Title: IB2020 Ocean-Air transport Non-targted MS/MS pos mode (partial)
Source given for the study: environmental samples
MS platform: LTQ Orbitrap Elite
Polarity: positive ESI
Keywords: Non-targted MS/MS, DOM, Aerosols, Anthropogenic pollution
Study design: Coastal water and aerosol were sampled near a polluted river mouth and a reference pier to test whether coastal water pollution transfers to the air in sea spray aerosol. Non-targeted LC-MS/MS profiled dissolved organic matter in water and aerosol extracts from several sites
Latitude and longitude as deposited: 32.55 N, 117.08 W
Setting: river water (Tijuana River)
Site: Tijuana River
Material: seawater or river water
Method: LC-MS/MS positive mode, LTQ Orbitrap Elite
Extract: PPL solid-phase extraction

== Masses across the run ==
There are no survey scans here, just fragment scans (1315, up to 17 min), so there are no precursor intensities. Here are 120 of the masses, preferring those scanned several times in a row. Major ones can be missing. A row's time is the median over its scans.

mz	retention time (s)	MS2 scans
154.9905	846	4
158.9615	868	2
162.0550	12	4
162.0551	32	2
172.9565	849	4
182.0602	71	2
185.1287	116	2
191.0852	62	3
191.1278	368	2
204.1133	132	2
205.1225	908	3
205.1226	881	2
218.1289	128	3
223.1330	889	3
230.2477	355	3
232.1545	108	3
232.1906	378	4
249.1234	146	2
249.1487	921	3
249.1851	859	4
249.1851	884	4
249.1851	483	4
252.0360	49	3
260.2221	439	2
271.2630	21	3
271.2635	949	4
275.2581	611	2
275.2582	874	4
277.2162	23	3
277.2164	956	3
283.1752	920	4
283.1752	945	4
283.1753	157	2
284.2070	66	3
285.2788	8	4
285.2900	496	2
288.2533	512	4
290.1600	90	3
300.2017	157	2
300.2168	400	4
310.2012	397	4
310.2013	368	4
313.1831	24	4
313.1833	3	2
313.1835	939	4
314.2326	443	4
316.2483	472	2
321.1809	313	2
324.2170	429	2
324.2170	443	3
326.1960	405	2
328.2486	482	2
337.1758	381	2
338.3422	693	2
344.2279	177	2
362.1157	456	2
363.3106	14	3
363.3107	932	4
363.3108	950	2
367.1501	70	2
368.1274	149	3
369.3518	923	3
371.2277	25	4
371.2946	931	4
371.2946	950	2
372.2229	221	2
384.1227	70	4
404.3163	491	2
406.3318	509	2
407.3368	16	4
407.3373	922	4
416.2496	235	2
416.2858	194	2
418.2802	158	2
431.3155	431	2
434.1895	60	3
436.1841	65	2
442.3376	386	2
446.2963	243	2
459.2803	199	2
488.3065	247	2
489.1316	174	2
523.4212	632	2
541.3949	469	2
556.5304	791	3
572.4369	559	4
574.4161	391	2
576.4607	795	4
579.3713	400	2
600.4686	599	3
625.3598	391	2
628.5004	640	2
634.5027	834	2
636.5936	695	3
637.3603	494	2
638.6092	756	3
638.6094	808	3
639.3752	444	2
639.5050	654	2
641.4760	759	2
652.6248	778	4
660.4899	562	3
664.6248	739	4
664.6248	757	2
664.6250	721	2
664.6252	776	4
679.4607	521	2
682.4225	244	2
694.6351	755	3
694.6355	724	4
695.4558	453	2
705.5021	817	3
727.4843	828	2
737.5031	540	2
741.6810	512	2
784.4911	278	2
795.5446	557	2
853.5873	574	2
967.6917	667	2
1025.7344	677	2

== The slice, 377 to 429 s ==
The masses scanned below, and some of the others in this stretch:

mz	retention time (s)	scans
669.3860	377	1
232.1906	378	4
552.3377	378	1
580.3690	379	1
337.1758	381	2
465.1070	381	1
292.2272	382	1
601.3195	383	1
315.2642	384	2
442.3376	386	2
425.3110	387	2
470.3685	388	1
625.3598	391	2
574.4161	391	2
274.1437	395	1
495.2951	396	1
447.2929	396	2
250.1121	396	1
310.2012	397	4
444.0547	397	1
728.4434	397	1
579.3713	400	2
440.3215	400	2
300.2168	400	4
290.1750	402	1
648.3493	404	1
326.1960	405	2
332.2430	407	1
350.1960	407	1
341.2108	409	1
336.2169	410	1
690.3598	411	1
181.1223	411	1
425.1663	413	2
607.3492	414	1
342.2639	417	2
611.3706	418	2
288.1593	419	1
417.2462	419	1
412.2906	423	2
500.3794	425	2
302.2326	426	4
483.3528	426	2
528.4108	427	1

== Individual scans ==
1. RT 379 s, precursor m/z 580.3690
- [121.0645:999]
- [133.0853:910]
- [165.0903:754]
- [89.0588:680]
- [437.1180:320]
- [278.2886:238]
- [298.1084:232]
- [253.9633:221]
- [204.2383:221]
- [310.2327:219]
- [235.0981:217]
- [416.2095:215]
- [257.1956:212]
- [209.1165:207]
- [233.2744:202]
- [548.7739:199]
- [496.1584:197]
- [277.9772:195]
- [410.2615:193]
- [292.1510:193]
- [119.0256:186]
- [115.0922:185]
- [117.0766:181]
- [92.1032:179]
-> Fragments with one fitting formula: 165.0903 C10H13O2+, 133.0853 C6H13O3+, 121.0645 C8H9O+, 89.0588 C4H9O2+. Possible markers: 133.0853 (polyethylene glycol unit), 89.0588 (polyethylene glycol unit).

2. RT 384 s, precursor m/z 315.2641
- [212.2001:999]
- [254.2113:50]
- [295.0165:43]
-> Best ion formula, uncertain: C17H35N2O3+.
Assigned peaks: 212.2001: C13H26NO+ loss of C4H9NO2

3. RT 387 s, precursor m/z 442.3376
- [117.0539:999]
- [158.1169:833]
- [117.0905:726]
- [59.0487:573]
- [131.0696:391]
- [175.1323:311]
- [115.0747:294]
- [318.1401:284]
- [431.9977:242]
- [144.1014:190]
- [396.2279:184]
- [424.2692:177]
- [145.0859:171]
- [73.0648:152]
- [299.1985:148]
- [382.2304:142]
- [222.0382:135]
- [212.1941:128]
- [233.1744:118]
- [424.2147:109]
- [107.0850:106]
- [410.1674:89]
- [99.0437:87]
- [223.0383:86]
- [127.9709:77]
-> Best ion formula, uncertain: C21H48NO8+.
Assigned peaks: 59.0487: C3H7O+; 73.0648: C4H9O+; 99.0437: C5H7O2+; 107.0850: C8H11+; 115.0747: C6H11O2+; 117.0539: C5H9O3+; 117.0905: C6H13O2+; 131.0696: C6H11O3+; 145.0859: C7H13O3+; 158.1169: C8H16NO2+; 175.1323: C9H19O3+; 233.1744: C12H25O4+

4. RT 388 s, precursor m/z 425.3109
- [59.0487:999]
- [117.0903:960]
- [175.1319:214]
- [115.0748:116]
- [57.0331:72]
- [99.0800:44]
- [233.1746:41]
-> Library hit: PPG (7); C21H44O8; [M+H]+; CC(O)COC(C)COC(C)COC(C)COC(C)COC(C)COC(C)CO. (Organic oxygen compounds / Organooxygen compounds).
Assigned peaks: 57.0331: C3H5O+; 59.0487: C3H7O+; 99.0800: C6H11O+; 115.0748: C6H11O2+; 117.0903: C6H13O2+; 175.1319: C9H19O3+; 233.1746: C12H25O4+ loss of C9H20O4

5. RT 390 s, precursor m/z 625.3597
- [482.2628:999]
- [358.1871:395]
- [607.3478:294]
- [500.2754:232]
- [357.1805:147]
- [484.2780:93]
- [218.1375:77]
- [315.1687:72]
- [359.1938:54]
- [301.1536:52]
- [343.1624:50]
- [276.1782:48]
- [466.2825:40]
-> Likely formula C34H48N4O7 ([M+H]+, ion C34H49N4O7+). Likely class: Tetrapyrroles and derivatives.
Assigned peaks: 218.1375: C10H20NO4+; 301.1536: C17H21N2O3+; 315.1687: C18H23N2O3+; 357.1805: C20H25N2O4+; 358.1871: C20H26N2O4+•; 359.1938: C20H27N2O4+; 466.2825: C31H36N3O+; 482.2628: C27H36N3O5+ loss of C7H13NO2; 484.2780: C27H38N3O5+ loss of C7H11NO2; 500.2754: C29H40O7+•; 607.3478: C34H47N4O6+ loss of H2O

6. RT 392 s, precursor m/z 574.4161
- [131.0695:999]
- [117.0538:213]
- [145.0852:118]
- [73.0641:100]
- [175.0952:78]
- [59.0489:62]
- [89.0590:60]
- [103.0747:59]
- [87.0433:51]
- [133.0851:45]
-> Likely formula C27H56O11 ([M+NH4]+, ion C27H60NO11+). Likely class: Organooxygen compounds.
Possible structures for C27H56O11 [M+NH4]+ (probability): 0.18 CCCCCCCOCCOCCOCCOCCOCCOCCOCCOCCOCCOCCO; 0.04 CCCCCCOCCOCCOCCOCCOCCOCCOCCOCCOCCOCCOC; 0.78 none of these
Assigned peaks: 59.0489: C3H7O+; 73.0641: C4H9O+; 87.0433: C4H7O2+; 89.0590: C4H9O2+; 103.0747: C5H11O2+; 117.0538: C5H9O3+; 131.0695: C6H11O3+; 133.0851: C6H13O3+; 145.0852: C7H13O3+; 175.0952: C8H15O4+

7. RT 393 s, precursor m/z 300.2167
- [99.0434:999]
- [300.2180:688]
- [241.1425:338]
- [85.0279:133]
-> Candidate ion formulas, none certain: C16H30NO4+, score 0.90. Top candidate: [M+H]+ of C16H29NO4. Assuming C16H30NO4+: fragments: 241.1425 C13H21O4+, 99.0434 C5H7O2+, 85.0279 C4H5O2+. Losses from the precursor: C3H9N to 241.1425.

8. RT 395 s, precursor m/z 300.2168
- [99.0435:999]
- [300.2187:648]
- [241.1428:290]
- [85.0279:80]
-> Candidate ion formulas, none certain: C16H30NO4+, score 0.88. Assuming C16H30NO4+: peaks explained: 241.1428 C13H21O4+, 99.0435 C5H7O2+, 85.0279 C4H5O2+. Losses from the precursor: C3H9N to 241.1428.

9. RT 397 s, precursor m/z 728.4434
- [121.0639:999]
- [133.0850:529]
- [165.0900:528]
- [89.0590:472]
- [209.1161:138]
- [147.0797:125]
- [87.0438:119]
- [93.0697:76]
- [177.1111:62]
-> [M+NH4]+ of C34H62O15; best candidate, uncertain: OCCOCCOCCOCCOCCOCCOCCOCCOCCOCCOCCOCCOCCOCCOc1ccccc1. Likely class: Phenol ethers.
Possible structures for C34H62O15 [M+NH4]+ (probability): 0.63 OCCOCCOCCOCCOCCOCCOCCOCCOCCOCCOCCOCCOCCOCCOc1ccccc1; 0.37 none of these
Assigned peaks: 87.0438: C4H7O2+; 89.0590: C4H9O2+; 93.0697: C7H9+; 121.0639: C8H9O+; 133.0850: C6H13O3+; 147.0797: C10H11O+; 165.0900: C10H13O2+; 177.1111: C8H17O4+; 209.1161: C12H17O3+

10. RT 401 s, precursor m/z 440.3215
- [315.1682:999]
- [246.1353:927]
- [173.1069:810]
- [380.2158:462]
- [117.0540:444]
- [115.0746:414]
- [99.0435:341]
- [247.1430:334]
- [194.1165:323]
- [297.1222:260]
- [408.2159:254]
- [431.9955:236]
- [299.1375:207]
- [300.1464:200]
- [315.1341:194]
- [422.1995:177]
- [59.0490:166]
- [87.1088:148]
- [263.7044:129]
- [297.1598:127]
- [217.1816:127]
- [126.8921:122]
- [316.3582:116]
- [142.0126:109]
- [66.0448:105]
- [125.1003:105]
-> The ion is C21H46NO8+. This scan alone may not settle the call.

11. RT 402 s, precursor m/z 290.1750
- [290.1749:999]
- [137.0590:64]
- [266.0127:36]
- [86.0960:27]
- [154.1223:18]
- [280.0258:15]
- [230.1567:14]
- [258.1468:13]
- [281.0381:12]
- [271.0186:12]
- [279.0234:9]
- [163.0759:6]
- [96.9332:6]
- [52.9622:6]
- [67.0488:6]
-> Best ion formula, uncertain: C17H24NO3+.
Assigned peaks: 86.0960: C5H12N+; 137.0590: C8H9O2+ loss of C9H15NO; 154.1223: C9H16NO+ loss of C8H8O2; 258.1468: C16H20NO2+ loss of CH4O; 290.1749: C17H24NO3+ (precursor)

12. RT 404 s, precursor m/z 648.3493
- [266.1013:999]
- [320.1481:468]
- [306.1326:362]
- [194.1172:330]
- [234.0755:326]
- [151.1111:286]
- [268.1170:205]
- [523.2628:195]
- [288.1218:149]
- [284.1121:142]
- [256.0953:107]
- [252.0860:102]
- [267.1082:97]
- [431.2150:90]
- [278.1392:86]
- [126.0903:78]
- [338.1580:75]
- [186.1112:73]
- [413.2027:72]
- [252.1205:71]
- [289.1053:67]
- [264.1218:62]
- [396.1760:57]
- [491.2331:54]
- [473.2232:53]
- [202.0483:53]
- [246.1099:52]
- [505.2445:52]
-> Candidate ion formulas, none certain: C33H50N3O10+, score 0.27. Fragments with one fitting formula: 151.1111 C10H15O+, 126.0903 C7H12NO+.

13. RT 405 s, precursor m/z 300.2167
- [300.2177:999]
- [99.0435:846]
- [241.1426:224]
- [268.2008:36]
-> Candidate ion formulas, none certain: C16H30NO4+, score 0.79. Assuming C16H30NO4+: fragment formulas: 241.1426 C13H21O4+, 99.0435 C5H7O2+. Losses from the precursor: C3H9N to 241.1426.

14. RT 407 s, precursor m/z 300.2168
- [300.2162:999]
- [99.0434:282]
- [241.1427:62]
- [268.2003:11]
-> The ion is C16H30NO4+.
Assigned peaks: 99.0434: C5H7O2+; 241.1427: C13H21O4+ loss of C3H9N; 300.2162: C16H30NO4+ (precursor)

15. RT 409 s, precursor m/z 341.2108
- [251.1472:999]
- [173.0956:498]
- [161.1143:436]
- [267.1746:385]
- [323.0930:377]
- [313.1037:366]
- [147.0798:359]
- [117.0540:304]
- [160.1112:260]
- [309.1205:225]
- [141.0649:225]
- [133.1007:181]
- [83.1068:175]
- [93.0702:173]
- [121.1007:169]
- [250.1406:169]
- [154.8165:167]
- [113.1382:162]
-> Best ion formula, uncertain: C22H29O3+.

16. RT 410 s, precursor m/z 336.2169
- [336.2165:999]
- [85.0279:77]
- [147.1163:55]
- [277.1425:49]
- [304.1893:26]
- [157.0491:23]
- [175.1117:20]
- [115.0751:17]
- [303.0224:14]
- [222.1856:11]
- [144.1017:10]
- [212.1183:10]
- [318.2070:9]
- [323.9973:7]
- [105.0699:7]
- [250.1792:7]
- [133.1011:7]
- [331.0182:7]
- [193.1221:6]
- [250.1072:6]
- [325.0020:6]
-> The ion is C19H30NO4+.
Assigned peaks: 85.0279: C4H5O2+; 105.0699: C8H9+; 115.0751: C6H11O2+; 133.1011: C10H13+; 144.1017: C7H14NO2+ loss of C12H16O2; 147.1163: C11H15+ loss of C8H15NO4; 157.0491: C7H9O4+ loss of C12H21N; 175.1117: C12H15O+ loss of C7H15NO3; 193.1221: C12H17O2+ loss of C7H13NO2; 250.1072: C13H16NO4+ loss of C6H14; 250.1792: C15H24NO2+ loss of C4H6O2; 277.1425: C16H21O4+ loss of C3H9N; 304.1893: C18H26NO3+ loss of CH4O; 336.2165: C19H30NO4+ (precursor)

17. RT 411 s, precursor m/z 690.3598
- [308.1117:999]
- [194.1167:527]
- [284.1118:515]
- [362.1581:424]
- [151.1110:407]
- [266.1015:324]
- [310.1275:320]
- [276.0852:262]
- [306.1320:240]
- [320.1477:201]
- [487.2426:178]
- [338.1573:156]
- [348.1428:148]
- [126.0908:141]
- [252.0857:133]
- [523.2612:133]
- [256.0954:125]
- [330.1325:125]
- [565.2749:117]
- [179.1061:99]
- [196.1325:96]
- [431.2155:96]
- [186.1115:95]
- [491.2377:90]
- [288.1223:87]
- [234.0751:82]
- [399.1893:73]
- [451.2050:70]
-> Candidate ion formulas, none certain: C35H52N3O11+, score 0.19. Fragments with one fitting formula: 151.1110 C10H15O+, 126.0908 C7H12NO+.

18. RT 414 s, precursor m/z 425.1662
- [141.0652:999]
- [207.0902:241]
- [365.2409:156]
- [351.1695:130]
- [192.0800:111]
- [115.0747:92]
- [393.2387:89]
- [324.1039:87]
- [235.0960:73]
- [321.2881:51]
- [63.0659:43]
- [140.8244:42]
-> Candidate ion formulas, none certain: C21H30ClN2O3S+, score 0.17. Fragments with one fitting formula: 141.0652 C6H9N2O2+, 115.0747 C6H11O2+.

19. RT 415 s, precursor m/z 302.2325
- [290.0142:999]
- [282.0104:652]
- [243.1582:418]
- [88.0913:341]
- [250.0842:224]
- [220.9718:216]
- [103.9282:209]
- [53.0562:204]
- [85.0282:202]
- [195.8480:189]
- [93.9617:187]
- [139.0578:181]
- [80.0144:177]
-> Best ion formula, uncertain: C16H32NO4+. This scan alone may not settle the call.

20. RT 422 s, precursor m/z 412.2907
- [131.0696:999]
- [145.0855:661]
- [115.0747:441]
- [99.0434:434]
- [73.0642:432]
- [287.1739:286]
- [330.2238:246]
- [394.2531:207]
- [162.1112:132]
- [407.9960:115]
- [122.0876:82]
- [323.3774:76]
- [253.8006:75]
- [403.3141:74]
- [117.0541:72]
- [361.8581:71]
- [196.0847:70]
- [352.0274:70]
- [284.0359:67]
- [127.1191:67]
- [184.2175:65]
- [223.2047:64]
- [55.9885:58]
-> Likely formula C19H38O8 ([M+NH4]+, ion C19H42NO8+). This scan alone may not settle the call.
Assigned peaks: 73.0642: C4H9O+; 99.0434: C5H7O2+; 115.0747: C6H11O2+; 117.0541: C5H9O3+; 131.0696: C6H11O3+; 145.0855: C7H13O3+; 162.1112: C7H16NO3+; 223.2047: C15H27O+

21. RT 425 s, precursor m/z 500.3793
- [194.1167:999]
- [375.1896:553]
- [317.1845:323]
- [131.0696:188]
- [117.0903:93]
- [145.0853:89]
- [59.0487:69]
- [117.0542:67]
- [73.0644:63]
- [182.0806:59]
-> The ion is C24H54NO9+. Likely class: Organooxygen compounds. This scan alone may not settle the call.
Assigned peaks: 59.0487: C3H7O+; 73.0644: C4H9O+; 117.0542: C5H9O3+; 117.0903: C6H13O2+; 131.0696: C6H11O3+; 145.0853: C7H13O3+; 182.0806: C9H12NO3+; 194.1167: C11H16NO2+

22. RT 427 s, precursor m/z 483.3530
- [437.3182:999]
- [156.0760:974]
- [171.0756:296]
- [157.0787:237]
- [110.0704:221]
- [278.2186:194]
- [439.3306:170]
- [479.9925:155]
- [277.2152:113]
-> Best ion formula, uncertain: C24H51O9+. This scan alone may not settle the call.

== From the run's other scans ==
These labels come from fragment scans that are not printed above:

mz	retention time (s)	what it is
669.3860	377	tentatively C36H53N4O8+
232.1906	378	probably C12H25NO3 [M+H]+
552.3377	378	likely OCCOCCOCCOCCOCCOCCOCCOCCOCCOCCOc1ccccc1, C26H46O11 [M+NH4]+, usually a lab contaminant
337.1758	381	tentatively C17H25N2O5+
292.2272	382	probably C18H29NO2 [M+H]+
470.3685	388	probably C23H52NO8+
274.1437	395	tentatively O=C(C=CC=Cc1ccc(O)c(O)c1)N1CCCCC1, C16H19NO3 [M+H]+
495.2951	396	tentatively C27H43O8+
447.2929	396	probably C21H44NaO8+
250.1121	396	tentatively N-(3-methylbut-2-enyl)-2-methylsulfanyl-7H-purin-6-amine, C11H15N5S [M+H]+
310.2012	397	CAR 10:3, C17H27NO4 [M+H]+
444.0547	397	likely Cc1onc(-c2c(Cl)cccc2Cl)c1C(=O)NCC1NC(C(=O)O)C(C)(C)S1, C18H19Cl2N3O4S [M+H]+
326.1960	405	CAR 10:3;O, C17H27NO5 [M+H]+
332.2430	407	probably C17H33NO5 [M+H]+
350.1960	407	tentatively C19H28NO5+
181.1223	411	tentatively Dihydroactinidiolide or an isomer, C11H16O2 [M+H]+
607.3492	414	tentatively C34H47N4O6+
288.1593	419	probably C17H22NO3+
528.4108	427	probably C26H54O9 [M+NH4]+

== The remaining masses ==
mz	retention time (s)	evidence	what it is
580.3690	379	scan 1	not assigned
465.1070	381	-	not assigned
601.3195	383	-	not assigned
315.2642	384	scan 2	tentatively C17H35N2O3+
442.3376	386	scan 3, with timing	probably [M+NH4]+ of the molecule that gives 425.3110 (putatively PPG (7)), usually a lab contaminant
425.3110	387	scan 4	putatively PPG (7), C21H44O8 [M+H]+, usually a lab contaminant
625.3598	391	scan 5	probably C34H48N4O7 [M+H]+
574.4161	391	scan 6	probably C27H56O11 [M+NH4]+
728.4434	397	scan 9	tentatively OCCOCCOCCOCCOCCOCCOCCOCCOCCOCCOCCOCCOCCOCCOc1ccccc1, C34H62O15 [M+NH4]+, usually a lab contaminant
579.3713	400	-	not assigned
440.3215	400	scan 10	probably C21H46NO8+
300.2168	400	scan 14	C16H30NO4+
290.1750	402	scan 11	tentatively C17H24NO3+
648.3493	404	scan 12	not assigned
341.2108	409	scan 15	tentatively C22H29O3+
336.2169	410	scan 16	C19H30NO4+
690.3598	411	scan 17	not assigned
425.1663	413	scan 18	not assigned
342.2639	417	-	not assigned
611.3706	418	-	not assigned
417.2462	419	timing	probably [M+Na]+ of the molecule that gives 412.2906 (C19H38O8)
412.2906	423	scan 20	probably C19H38O8 [M+NH4]+
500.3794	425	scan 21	probably C24H54NO9+
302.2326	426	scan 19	tentatively C16H32NO4+
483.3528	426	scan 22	tentatively C24H51O9+

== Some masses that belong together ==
- At 387 s, 2 masses probably come from one molecule, putatively PPG (7) (C21H44O8), usually a lab contaminant: 425.3110 [M+H]+ and 442.3376 [M+NH4]+.
- At 423 s, 2 masses probably come from one molecule, C19H38O8: 412.2906 [M+NH4]+ and 417.2462 [M+Na]+.